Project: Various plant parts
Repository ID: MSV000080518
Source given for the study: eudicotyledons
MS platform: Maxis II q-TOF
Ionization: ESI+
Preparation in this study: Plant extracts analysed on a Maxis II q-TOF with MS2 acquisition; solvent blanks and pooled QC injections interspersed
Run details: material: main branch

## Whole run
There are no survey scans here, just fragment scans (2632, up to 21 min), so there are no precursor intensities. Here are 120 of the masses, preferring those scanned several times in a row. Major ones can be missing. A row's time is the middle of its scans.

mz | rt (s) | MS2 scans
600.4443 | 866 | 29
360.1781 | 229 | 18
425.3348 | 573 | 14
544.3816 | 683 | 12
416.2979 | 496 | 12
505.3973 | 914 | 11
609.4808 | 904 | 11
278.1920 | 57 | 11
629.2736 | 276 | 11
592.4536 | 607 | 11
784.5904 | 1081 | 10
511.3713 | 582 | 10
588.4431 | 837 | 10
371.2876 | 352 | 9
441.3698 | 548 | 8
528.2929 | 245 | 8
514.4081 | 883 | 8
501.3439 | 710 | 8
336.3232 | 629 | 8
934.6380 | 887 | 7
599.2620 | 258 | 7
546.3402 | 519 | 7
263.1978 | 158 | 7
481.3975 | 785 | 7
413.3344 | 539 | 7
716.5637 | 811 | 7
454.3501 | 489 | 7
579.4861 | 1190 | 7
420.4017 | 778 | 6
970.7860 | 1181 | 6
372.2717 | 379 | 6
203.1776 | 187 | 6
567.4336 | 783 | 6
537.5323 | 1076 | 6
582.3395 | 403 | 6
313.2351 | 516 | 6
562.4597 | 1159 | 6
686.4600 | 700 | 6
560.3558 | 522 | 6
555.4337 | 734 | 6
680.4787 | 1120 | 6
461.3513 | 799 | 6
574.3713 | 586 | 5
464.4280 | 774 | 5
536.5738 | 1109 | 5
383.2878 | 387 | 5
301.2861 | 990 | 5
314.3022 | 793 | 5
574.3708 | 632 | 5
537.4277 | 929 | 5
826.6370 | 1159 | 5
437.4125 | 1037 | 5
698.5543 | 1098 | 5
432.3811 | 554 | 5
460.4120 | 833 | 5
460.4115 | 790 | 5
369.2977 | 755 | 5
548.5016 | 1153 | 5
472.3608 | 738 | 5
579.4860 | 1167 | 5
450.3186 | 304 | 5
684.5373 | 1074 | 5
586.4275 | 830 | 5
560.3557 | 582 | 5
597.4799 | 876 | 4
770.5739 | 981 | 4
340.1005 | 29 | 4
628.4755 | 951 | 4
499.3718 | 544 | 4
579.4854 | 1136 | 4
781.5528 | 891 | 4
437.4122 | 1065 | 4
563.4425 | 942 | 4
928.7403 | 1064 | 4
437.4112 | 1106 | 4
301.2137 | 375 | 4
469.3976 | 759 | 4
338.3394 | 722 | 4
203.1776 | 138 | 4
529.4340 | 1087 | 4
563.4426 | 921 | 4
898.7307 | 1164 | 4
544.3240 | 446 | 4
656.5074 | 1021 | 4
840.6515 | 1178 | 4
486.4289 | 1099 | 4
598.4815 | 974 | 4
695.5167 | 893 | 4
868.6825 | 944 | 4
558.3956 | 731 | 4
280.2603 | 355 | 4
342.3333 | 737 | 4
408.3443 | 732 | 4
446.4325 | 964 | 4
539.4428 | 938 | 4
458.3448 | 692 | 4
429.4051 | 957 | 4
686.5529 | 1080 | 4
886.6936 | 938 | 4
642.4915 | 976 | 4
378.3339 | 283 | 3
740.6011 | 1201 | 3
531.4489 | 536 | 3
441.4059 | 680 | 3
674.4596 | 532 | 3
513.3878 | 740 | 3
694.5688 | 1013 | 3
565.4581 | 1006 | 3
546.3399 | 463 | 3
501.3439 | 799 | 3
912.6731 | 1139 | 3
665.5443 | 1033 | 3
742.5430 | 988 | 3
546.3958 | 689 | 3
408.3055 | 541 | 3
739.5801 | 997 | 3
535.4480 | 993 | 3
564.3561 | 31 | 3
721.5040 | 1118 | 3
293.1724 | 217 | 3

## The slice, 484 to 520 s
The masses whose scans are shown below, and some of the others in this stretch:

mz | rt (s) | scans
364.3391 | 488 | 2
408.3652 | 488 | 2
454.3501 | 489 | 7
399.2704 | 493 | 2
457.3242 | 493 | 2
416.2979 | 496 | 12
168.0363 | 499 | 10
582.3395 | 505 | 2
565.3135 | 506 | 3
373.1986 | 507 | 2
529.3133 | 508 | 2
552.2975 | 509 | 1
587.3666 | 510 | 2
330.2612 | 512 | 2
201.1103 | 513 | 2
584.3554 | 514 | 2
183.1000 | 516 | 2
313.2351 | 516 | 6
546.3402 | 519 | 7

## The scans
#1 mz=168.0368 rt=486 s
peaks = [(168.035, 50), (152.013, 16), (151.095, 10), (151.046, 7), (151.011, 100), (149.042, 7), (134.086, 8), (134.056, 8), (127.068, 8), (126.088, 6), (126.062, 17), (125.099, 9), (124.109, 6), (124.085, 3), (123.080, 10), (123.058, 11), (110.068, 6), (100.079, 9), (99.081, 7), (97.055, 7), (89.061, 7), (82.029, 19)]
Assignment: Losses from the precursor: NH3 to 151.011.

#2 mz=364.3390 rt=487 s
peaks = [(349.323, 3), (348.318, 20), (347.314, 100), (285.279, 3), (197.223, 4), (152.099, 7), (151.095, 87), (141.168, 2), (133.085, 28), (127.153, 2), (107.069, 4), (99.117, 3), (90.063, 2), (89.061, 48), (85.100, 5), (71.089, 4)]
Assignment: Assigned product ions: 347.314 C20H43O4+, 151.095 C6H15O4+, 85.100 C6H13+. C20H46NO4+; most likely C20H42O4 as [M+NH4]+. No structure assigned. Confidence 0.97.
Chance of each structure for C20H42O4 [M+NH4]+:
  2-[2-(2-tetradecoxyethoxy)ethoxy]ethanol, CCCCCCCCCCCCCCOCCOCCOCCO (47%)
  something else (53%)

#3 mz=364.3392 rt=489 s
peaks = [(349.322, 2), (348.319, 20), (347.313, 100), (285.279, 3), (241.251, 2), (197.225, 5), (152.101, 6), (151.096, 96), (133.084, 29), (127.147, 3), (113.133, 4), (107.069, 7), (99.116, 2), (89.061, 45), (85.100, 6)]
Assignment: Peaks explained: 347.313 C20H43O4+, 197.225 C14H29+, 151.096 C6H15O4+, 107.069 C4H11O3+, 85.100 C6H13+. C20H46NO4+; most likely C20H42O4 as [M+NH4]+. No structure assigned. Confidence 0.97.
Chance of each structure for C20H42O4 [M+NH4]+:
  2-[2-(2-tetradecoxyethoxy)ethoxy]ethanol, CCCCCCCCCCCCCCOCCOCCOCCO (47%)
  something else (53%)

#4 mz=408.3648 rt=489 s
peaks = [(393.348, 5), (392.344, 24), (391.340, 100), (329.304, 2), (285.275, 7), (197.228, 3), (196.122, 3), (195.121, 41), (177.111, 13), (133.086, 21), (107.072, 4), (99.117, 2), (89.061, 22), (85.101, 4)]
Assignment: Losses from the precursor: NH3 to 391.340. Assigned product ions: 391.340 C22H47O5+, 195.121 C8H19O5+. Tentatively 2-[2-[2-(2-tetradecoxyethoxy)ethoxy]ethoxy]ethanol, CCCCCCCCCCCCCCOCCOCCOCCOCCO or a related isomer (C22H46O5, [M+NH4]+). Confidence 0.62. Likely class: Organooxygen compounds.

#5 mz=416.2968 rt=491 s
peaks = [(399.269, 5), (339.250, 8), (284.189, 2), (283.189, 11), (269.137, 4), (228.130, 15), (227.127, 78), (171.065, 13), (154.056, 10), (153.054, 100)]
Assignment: Fragment formulas: 399.269 C22H39O6+, 339.250 C20H35O4+, 283.189 C16H27O4+, 227.127 C12H19O4+, 171.065 C8H11O4+, 153.054 C8H9O3+. C22H42NO6+; most likely C22H38O6 as [M+NH4]+. No structure assigned. Confidence 0.81.

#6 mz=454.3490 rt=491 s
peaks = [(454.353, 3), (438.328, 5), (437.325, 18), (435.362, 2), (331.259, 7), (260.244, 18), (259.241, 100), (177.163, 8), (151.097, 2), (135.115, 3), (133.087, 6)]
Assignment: Losses from the precursor: NH3 to 437.325. Assigned ions: 437.325 C26H45O5+, 259.241 C19H31+. C26H48NO5+; most likely C26H44O5 as [M+NH4]+. No structure assigned. Confidence 0.82. Likely class: Prenol lipids.
Chance of each structure for C26H44O5 [M+NH4]+:
  CC(C)C1=CC2CCC3C(C)(C(=O)OCCOCCOCCO)CCCC3(C)C2CC1 (in silico) (10%)
  something else (90%)

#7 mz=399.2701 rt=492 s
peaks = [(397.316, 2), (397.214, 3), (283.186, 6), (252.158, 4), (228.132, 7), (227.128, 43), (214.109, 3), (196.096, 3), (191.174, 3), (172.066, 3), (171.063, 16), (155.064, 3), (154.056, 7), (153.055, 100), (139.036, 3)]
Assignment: Comes out with scan 5, and the two masses fit one molecule, C22H38O6, as [M+NH4]+ there and [M+H]+ here. So this ion is probably C22H39O6+.

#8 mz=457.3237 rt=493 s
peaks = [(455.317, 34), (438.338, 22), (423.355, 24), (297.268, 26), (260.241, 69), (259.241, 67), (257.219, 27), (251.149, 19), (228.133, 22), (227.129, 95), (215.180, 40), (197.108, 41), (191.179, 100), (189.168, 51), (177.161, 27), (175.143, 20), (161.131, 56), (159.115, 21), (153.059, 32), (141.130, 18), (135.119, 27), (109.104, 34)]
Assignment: Tentative composition C24H45N2O6+. Another ion of the same compound would help confirm this. Confidence 0.70.

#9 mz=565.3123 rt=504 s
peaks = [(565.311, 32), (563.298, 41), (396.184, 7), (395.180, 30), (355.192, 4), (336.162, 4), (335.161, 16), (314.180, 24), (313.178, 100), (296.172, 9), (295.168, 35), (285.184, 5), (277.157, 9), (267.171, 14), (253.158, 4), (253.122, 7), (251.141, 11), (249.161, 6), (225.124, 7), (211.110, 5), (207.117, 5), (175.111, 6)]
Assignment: Tentative composition C34H45O7+. This scan alone may not settle the call. Confidence 0.73.

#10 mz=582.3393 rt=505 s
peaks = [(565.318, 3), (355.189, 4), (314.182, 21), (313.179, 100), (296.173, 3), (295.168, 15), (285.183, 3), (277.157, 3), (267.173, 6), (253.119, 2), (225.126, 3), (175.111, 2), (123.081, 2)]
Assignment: C34H48NO7+; most likely C34H44O7 as [M+NH4]+. No structure assigned. This scan alone may not settle the call. Confidence 0.74.

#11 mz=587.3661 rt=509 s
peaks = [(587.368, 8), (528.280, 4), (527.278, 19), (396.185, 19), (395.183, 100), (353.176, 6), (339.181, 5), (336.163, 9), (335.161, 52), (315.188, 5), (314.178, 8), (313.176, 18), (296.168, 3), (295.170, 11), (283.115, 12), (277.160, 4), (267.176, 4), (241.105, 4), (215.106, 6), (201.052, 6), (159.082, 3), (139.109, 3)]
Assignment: Tentative composition C33H51N2O7+. Another ion of the same compound would help confirm this. Confidence 0.82.

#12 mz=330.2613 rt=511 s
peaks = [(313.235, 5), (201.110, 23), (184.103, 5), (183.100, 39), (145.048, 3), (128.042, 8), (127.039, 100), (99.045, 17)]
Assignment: Assigned product ions: 201.110 C10H17O4+, 127.039 C6H7O3+. C18H36NO4+; most likely C18H32O4 as [M+NH4]+. No structure assigned. Confidence 0.94.

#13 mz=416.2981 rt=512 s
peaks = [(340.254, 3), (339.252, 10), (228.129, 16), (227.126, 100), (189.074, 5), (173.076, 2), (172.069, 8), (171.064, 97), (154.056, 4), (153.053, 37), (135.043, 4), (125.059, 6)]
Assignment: Peaks explained: 227.126 C12H19O4+, 171.064 C8H11O4+, 153.053 C8H9O3+. The ion is C22H42NO6+. Confidence 0.94. Likely class: Carboxylic acids and derivatives.

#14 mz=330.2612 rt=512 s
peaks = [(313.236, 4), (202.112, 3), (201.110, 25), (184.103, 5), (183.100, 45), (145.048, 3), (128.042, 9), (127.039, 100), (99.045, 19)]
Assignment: Peaks explained: 201.110 C10H17O4+, 127.039 C6H7O3+. C18H36NO4+; most likely C18H32O4 as [M+NH4]+. No structure assigned. Confidence 0.94.

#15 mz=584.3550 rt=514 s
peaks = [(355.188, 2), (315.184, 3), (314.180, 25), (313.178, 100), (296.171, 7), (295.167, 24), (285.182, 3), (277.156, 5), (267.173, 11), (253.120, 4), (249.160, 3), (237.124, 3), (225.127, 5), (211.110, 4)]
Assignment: The ion is C32H51NNaO7+. Another ion of the same compound would help confirm this. Confidence 0.96.

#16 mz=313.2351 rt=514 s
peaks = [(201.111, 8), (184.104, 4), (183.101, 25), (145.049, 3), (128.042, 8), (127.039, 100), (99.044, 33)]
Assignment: Comes out with scan 12, and together they fit one molecule, C18H32O4, as [M+NH4]+ there and [M+H]+ here. The ion is then C18H33O4+.

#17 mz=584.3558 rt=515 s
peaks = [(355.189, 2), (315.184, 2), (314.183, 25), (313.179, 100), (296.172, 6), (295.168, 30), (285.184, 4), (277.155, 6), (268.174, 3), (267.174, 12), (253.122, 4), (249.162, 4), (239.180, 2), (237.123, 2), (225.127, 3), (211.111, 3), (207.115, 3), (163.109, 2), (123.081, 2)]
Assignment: The ion is C32H51NNaO7+. Another ion of the same compound would help confirm this. Confidence 0.96.

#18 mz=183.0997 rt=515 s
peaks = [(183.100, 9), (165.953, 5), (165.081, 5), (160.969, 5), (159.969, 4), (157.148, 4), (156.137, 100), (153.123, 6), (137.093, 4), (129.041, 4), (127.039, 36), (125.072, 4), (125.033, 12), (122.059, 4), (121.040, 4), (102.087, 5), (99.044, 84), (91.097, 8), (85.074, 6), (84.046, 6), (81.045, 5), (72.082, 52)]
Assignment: Tentative composition C10H15O3+. Possibly formed in the source. Some main peaks are unassigned, so the spectrum may be mixed.

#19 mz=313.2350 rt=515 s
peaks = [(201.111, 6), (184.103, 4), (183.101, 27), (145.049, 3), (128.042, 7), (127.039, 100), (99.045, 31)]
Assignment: Appears at about the same time as scan 12, and the two masses fit one molecule, C18H32O4, as [M+NH4]+ there and [M+H]+ here. So this ion is probably C18H33O4+.

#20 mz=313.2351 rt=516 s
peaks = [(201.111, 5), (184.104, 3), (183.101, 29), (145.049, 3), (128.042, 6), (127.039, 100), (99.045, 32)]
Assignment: Elutes with scan 12, and together they fit one molecule, C18H32O4, as [M+NH4]+ there and [M+H]+ here. That would make the ion C18H33O4+.

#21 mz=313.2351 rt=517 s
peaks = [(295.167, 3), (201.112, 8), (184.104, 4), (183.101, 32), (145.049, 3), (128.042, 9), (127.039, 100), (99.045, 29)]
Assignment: Comes out with scan 12, and together they fit one molecule, C18H32O4, as [M+NH4]+ there and [M+H]+ here. So this ion is probably C18H33O4+.

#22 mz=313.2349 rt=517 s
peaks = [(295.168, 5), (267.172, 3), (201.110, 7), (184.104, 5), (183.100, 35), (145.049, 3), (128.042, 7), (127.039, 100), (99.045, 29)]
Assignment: Comes out with scan 12, and together they fit one molecule, C18H32O4, as [M+NH4]+ there and [M+H]+ here. So this ion is probably C18H33O4+.

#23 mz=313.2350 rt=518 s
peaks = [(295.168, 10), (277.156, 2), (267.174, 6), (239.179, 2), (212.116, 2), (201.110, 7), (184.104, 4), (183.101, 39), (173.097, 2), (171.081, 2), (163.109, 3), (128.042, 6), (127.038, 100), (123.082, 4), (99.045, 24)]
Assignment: Elutes with scan 12, and the two masses fit one molecule, C18H32O4, as [M+NH4]+ there and [M+H]+ here. So this ion is probably C18H33O4+.

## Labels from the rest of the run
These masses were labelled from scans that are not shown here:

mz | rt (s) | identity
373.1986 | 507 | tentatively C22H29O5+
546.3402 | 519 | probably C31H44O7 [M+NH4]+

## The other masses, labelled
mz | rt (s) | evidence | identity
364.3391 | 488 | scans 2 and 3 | probably C20H42O4 [M+NH4]+
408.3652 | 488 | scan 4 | tentatively 2-[2-[2-(2-tetradecoxyethoxy)ethoxy]ethoxy]ethanol or an isomer, C22H46O5 [M+NH4]+, usually a lab contaminant
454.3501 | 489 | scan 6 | probably C26H44O5 [M+NH4]+
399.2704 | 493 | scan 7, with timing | probably [M+H]+ of the molecule that gives 416.2979 (C22H38O6)
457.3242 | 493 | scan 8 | tentatively C24H45N2O6+
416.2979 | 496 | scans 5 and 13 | probably C22H38O6 [M+NH4]+
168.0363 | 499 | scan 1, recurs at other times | unknown (perhaps background, or a peak's tail)
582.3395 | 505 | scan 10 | probably C34H44O7 [M+NH4]+
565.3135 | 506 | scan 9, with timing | probably [M+H]+ of the molecule that gives 582.3395 (C34H44O7)
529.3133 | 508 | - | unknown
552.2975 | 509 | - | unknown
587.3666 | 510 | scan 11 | tentatively C33H51N2O7+
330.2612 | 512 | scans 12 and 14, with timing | probably [M+NH4]+ of the molecule that gives 313.2351 (C18H32O4)
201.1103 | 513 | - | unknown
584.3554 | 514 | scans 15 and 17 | probably C32H51NNaO7+
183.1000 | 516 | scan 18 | tentatively C10H15O3+ (the spectrum may be mixed)
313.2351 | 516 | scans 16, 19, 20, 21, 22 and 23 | probably C18H32O4 [M+H]+

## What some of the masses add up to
- At 496 s, 2 masses probably come from one molecule, C22H38O6: 416.2979 [M+NH4]+ and 399.2704 [M+H]+.
- At 505 s, 2 masses probably come from one molecule, C34H44O7: 582.3395 [M+NH4]+ and 565.3135 [M+H]+.
- At 516 s, 2 masses probably come from one molecule, C18H32O4: 313.2351 [M+H]+ and 330.2612 [M+NH4]+.